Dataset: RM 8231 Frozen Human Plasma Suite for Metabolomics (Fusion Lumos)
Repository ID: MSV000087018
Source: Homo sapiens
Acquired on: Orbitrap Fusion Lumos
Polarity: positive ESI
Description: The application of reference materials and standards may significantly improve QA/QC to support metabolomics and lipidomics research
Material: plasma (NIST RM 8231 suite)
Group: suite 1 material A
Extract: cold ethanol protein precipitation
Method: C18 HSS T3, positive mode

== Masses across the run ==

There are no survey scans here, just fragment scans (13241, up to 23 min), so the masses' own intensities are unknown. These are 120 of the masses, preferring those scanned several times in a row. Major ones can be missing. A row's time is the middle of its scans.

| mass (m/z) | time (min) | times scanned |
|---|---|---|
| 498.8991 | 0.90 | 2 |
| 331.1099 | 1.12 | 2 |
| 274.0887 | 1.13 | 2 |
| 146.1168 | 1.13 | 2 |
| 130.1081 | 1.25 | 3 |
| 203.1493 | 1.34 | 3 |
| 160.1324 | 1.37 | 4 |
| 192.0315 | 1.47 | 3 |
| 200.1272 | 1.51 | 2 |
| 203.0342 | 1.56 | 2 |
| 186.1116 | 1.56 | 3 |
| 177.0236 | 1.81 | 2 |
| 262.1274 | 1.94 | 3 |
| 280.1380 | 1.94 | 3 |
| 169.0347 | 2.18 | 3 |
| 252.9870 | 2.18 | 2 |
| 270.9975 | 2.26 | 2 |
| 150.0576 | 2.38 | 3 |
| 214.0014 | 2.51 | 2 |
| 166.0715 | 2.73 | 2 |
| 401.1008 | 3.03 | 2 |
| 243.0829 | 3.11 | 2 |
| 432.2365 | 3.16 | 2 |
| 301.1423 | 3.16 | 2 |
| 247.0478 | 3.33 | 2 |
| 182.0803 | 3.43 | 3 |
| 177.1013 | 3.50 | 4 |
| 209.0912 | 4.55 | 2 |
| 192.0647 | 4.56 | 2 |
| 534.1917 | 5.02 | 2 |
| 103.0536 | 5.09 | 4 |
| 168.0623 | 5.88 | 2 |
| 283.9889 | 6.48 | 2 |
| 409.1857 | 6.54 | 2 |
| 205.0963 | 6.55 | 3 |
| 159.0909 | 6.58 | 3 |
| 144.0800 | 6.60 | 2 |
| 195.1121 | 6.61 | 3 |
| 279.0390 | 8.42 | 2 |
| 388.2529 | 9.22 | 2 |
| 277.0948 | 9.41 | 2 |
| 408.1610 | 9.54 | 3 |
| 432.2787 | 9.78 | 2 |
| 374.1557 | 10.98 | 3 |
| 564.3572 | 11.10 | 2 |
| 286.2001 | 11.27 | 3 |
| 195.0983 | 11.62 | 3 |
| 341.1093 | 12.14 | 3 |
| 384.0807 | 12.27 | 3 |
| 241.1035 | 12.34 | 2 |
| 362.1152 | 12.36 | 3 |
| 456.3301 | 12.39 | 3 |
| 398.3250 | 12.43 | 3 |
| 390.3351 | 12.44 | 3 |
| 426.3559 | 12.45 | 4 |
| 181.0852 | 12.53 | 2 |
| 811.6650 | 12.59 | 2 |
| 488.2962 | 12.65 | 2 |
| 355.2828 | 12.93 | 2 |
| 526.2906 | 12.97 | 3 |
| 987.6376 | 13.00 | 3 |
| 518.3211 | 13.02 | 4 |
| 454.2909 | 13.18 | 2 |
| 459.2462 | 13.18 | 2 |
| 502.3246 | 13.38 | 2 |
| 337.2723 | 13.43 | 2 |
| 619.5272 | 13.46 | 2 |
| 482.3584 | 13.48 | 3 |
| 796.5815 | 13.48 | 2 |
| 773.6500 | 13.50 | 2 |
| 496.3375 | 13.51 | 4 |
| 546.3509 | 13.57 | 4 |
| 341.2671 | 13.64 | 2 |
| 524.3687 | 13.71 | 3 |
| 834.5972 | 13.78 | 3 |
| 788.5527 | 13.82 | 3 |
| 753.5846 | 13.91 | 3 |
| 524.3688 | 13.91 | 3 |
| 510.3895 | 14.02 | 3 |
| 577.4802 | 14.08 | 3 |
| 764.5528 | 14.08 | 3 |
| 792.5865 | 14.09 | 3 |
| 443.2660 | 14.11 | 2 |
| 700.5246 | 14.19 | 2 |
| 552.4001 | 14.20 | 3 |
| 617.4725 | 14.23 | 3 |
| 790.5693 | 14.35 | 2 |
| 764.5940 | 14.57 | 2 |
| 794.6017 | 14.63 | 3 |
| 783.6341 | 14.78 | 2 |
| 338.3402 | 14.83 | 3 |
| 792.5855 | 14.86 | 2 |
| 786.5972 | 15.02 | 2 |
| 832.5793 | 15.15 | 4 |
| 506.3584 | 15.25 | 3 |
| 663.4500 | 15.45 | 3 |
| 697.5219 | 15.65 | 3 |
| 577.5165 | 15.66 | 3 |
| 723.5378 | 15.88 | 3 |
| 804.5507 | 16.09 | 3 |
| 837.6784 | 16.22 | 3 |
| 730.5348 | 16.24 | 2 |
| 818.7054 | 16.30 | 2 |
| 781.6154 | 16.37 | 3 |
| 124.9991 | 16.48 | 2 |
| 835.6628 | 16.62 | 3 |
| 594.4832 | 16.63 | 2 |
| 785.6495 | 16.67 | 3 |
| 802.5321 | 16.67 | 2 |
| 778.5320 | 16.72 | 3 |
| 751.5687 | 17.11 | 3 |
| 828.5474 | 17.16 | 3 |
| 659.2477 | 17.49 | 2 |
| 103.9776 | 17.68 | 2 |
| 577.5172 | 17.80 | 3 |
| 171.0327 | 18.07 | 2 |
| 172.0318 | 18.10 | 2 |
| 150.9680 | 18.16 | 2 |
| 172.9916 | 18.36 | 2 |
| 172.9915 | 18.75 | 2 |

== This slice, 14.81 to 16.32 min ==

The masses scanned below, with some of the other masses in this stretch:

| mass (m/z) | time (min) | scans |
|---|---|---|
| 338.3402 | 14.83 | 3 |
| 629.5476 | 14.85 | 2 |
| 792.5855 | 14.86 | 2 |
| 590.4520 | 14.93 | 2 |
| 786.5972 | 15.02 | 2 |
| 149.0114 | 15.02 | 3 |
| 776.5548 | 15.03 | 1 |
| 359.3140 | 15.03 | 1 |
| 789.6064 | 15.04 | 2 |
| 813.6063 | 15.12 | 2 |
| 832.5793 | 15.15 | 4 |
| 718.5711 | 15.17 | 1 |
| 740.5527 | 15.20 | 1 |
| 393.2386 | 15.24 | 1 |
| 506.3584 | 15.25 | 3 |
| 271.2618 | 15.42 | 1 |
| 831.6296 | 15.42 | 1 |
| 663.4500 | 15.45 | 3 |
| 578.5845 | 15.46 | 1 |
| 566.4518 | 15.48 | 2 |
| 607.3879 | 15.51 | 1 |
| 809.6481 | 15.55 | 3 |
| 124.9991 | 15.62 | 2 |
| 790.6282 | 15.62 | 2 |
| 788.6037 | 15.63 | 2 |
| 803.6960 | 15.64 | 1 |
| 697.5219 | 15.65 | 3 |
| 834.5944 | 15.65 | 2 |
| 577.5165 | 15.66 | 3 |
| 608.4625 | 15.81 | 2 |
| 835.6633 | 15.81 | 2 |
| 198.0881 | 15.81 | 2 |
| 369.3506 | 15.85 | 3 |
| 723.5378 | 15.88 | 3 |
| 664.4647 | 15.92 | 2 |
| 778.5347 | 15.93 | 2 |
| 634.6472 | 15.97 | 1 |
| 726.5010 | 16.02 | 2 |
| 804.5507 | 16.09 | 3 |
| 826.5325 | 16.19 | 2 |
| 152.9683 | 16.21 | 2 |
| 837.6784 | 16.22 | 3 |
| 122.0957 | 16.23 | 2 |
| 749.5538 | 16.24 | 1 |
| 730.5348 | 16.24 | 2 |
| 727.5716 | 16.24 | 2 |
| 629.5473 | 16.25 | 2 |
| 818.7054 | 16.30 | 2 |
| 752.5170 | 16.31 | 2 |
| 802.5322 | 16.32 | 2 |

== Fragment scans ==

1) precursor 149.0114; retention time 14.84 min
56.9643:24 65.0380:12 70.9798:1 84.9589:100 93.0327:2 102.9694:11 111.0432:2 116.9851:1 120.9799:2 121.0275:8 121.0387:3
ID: Reads as calcium adduct ion (CaC3H9O4+). This scan alone may not settle the call. Confidence 0.94.

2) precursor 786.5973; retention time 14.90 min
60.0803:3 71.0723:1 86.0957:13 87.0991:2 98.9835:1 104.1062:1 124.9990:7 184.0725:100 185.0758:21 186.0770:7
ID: Fragment formulas: 184.0725 C5H15NO4P+, 124.9990 C2H6O4P+, 86.0957 C5H12N+. Lipid: PC 36:2 (C44H84NO8P, [M+H]+).

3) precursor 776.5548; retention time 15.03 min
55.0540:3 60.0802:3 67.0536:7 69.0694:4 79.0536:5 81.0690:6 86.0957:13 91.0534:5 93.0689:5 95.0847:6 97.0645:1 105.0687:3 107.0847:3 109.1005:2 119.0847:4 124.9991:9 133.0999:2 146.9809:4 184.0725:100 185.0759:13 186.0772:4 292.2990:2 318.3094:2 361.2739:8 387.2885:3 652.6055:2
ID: Tentative composition C45H79NO7P+.

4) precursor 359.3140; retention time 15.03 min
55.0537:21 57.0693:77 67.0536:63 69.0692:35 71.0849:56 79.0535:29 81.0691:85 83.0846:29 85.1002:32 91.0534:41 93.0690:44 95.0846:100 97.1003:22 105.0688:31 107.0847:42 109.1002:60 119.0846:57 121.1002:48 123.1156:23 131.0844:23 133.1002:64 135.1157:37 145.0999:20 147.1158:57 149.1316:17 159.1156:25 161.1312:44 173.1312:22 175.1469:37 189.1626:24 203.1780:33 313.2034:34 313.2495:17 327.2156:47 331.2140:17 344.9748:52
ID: Assigned product ions: 95.0846 C7H11+, 81.0691 C6H9+, 57.0693 C4H9+. Likely formula C21H42O4 ([M+H]+, ion C21H43O4+). Confidence 0.98.

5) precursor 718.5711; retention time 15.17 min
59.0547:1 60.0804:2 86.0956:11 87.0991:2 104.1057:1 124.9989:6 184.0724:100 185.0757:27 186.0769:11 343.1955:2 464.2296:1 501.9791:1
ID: Fragment formulas: 184.0724 C5H15NO4P+, 124.9989 C2H6O4P+, 86.0956 C5H12N+. [M+H]+ of PC O-32:1, C40H80NO7P (rule-based lipid annotation). Sum composition; the individual chains are not resolved.

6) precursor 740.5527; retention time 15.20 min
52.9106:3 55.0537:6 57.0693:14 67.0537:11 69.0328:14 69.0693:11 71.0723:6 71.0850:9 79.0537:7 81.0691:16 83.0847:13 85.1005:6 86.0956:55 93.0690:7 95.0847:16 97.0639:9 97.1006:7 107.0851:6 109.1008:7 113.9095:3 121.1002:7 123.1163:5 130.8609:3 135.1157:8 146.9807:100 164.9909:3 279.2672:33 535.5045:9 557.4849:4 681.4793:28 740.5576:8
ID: Appears at about the same time as scan 5, and together they fit one molecule, C40H80NO7P, as [M+H]+ there and [M+Na]+ here. That would make the ion C40H80NNaO7P+.

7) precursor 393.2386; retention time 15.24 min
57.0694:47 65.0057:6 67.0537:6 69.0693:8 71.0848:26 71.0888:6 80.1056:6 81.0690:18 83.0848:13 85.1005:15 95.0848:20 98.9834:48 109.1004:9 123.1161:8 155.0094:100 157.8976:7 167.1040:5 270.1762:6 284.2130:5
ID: Assigned ions: 155.0094 C3H8O5P+, 98.9834 H4O4P+, 57.0694 C4H9+. Ion formula C19H38O6P+; adduct and structure open. Confidence 1.00. Likely class: Glycerophospholipids.

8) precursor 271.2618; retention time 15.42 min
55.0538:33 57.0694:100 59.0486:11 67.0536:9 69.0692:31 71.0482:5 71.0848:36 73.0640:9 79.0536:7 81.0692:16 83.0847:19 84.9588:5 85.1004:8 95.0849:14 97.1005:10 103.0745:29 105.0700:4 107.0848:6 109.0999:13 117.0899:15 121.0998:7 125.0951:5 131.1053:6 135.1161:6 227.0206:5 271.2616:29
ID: Assigned product ions: 71.0848 C5H11+, 57.0694 C4H9+, 55.0538 C4H7+. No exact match. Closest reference: Myristic acid, CCCCCCCCCCCCCC(=O)O ([M+H]+ 229.2162), shifted by +42.0470 (+C3H6). So [M+H]+ of C17H34O2. Likely change: C3H6 more (longer chain). Treat the relationship as a lead only.

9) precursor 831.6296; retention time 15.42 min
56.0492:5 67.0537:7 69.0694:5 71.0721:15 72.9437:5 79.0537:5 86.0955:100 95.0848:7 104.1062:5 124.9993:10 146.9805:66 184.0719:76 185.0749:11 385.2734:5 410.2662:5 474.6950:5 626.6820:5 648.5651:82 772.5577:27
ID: Peaks explained: 772.5577 C44H80NNaO6P+, 146.9805 C2H5NaO4P+, 86.0955 C5H12N+. Likely formula C47H89N2O6P ([M+Na]+, ion C47H89N2NaO6P+). Confidence 0.97.

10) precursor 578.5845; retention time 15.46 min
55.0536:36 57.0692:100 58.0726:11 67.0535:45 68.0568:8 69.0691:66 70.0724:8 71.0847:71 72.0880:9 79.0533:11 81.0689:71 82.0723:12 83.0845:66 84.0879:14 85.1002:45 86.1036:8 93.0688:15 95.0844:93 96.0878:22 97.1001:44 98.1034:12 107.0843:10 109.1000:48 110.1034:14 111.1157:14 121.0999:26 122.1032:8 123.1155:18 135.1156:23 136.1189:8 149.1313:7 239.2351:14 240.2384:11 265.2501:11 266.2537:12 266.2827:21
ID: Tentative composition C38H76NO2+. Confidence 0.53.

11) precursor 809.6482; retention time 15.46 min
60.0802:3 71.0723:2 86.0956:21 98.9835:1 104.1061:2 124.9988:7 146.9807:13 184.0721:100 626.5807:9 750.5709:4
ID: Probably SM 42:4;O2, C47H89N2O6P, as [M+H]+. This ion alone may not settle the call. Confidence 0.85.

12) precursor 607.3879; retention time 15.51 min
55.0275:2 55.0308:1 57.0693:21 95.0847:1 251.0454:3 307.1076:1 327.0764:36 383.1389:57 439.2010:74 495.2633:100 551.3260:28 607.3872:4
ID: Likely formula C38H55O4P ([M+H]+, ion C38H56O4P+). Confidence 0.97.
Ranked candidates for C38H55O4P [M+H]+:
- 0.15 CC(C)(C)c1ccc(OP(=O)(Oc2ccc(C(C)(C)C)cc2C(C)(C)C)Oc2ccc(C(C)(C)C)cc2C(C)(C)C)cc1 (in silico)
- 0.14 (2-tert-butylphenyl) bis(2,4-ditert-butylphenyl) phosphate, CC(C)(C)c1ccc(OP(=O)(Oc2ccccc2C(C)(C)C)Oc2ccc(C(C)(C)C)cc2C(C)(C)C)c(C(C)(C)C)c1
- 0.71 not listed

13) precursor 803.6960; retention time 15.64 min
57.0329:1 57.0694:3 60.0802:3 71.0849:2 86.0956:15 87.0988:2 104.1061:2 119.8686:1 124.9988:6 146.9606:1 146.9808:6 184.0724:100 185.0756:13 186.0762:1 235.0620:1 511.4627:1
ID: Likely formula C46H95N2O6P ([M+H]+, ion C46H96N2O6P+). Confidence 0.97.

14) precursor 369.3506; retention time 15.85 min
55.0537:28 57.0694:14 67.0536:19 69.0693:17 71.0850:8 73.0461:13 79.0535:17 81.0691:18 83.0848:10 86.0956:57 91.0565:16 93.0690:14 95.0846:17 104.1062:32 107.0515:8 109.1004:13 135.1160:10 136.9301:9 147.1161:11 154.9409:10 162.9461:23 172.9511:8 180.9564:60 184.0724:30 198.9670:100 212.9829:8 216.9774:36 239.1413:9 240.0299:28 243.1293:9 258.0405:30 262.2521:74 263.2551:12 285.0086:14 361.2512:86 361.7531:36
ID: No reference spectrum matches. No confident formula. Low-mass fragments fit 104.1062 C5H14NO+, 86.0956 C5H12N+, 81.0691 C6H9+, 67.0536 C5H7+, 55.0537 C4H7+. Possible markers: 104.1062 (choline).

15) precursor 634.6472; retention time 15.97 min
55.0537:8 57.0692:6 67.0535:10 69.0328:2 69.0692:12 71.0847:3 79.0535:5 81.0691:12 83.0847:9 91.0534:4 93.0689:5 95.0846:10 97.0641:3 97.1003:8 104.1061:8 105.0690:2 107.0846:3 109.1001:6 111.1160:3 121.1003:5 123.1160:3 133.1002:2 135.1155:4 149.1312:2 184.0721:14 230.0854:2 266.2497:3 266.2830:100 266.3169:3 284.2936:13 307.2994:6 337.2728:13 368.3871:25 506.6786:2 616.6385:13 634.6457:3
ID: Ion formula C42H84NO2+; adduct and structure open. Confidence 0.98.

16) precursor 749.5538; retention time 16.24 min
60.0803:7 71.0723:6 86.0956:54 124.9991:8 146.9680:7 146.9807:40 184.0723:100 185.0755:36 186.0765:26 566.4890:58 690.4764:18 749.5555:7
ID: Ion formula C41H79N2NaO6P+; adduct and structure open. Confidence 0.98. Likely class: Sphingolipids.

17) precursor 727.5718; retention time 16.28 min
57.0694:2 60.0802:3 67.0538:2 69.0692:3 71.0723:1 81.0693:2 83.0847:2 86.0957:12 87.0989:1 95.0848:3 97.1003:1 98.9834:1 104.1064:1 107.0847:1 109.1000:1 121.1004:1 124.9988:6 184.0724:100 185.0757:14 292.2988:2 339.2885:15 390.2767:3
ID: Fragments: 184.0724 C5H15NO4P+, 124.9988 C2H6O4P+, 86.0957 C5H12N+. [M+H]+ of SM 36:3;O2, C41H79N2O6P (rule-based lipid annotation). Sum composition; the individual chains are not resolved.

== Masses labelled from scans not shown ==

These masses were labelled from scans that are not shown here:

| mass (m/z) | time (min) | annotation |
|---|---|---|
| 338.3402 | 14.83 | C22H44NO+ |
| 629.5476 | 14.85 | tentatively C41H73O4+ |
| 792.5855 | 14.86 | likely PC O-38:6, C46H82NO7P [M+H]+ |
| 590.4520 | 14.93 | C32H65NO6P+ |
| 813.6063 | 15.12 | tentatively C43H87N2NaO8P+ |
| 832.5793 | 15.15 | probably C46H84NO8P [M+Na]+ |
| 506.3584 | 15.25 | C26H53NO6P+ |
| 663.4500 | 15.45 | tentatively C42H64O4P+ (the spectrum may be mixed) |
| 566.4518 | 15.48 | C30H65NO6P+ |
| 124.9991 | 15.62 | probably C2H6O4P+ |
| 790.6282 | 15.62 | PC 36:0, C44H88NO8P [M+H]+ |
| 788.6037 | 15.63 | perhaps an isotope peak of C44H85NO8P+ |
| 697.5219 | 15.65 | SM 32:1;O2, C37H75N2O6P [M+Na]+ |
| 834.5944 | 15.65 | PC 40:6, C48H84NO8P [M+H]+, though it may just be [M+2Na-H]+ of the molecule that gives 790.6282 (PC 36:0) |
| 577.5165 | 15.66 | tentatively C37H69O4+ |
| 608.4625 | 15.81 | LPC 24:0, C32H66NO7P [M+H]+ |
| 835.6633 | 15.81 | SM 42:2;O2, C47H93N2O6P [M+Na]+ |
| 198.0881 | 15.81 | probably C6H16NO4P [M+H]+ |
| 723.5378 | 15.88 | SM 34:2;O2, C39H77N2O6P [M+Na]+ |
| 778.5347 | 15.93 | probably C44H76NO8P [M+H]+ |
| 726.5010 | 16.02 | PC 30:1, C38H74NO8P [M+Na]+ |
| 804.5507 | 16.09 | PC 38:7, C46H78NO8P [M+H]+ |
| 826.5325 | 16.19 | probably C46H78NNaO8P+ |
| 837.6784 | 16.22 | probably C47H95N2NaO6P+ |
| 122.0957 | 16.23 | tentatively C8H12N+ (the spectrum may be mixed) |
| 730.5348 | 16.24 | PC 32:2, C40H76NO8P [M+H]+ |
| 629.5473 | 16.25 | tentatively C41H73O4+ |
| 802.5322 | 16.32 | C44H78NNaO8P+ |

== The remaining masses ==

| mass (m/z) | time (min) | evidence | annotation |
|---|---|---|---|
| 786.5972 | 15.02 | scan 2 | PC 36:2, C44H84NO8P [M+H]+ |
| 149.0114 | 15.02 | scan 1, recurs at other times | probably a calcium adduct ion (perhaps background, or a peak's tail) |
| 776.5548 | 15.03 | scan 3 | tentatively C45H79NO7P+ |
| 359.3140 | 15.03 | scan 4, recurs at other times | probably C21H42O4 [M+H]+ (perhaps background, or a peak's tail) |
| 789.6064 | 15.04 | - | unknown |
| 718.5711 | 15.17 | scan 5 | PC O-32:1, C40H80NO7P [M+H]+ |
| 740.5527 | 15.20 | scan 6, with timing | probably [M+Na]+ of the molecule that gives 718.5711 (PC O-32:1) |
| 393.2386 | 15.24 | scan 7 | C19H38O6P+ |
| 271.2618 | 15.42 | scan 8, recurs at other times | probably C17H34O2 [M+H]+ (perhaps background, or a peak's tail) |
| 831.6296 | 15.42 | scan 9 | probably C47H89N2O6P [M+Na]+ |
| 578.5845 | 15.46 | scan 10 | tentatively C38H76NO2+ |
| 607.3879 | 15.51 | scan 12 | probably C38H55O4P [M+H]+ |
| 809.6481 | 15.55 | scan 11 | likely SM 42:4;O2, C47H89N2O6P [M+H]+ |
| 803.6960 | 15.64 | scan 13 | probably C46H95N2O6P [M+H]+ |
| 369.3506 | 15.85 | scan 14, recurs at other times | unknown (perhaps background, or a peak's tail) |
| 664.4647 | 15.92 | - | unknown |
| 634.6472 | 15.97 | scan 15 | C42H84NO2+ |
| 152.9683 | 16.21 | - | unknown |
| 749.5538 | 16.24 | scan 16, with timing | probably [M+Na]+ of the molecule that gives 727.5716 (SM 36:3;O2) |
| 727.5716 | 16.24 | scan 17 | SM 36:3;O2, C41H79N2O6P [M+H]+ |
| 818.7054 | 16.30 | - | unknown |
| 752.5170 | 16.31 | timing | probably [M+Na]+ of the molecule that gives 730.5348 (PC 32:2) |

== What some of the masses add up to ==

- At 15.17 min, 2 masses probably come from one molecule, PC O-32:1 (C40H80NO7P): 718.5711 [M+H]+ and 740.5527 [M+Na]+.
- At 16.24 min, 2 masses probably come from one molecule, PC 32:2 (C40H76NO8P): 730.5348 [M+H]+ and 752.5170 [M+Na]+.
- At 16.24 min, 2 masses probably come from one molecule, SM 36:3;O2 (C41H79N2O6P): 727.5716 [M+H]+ and 749.5538 [M+Na]+.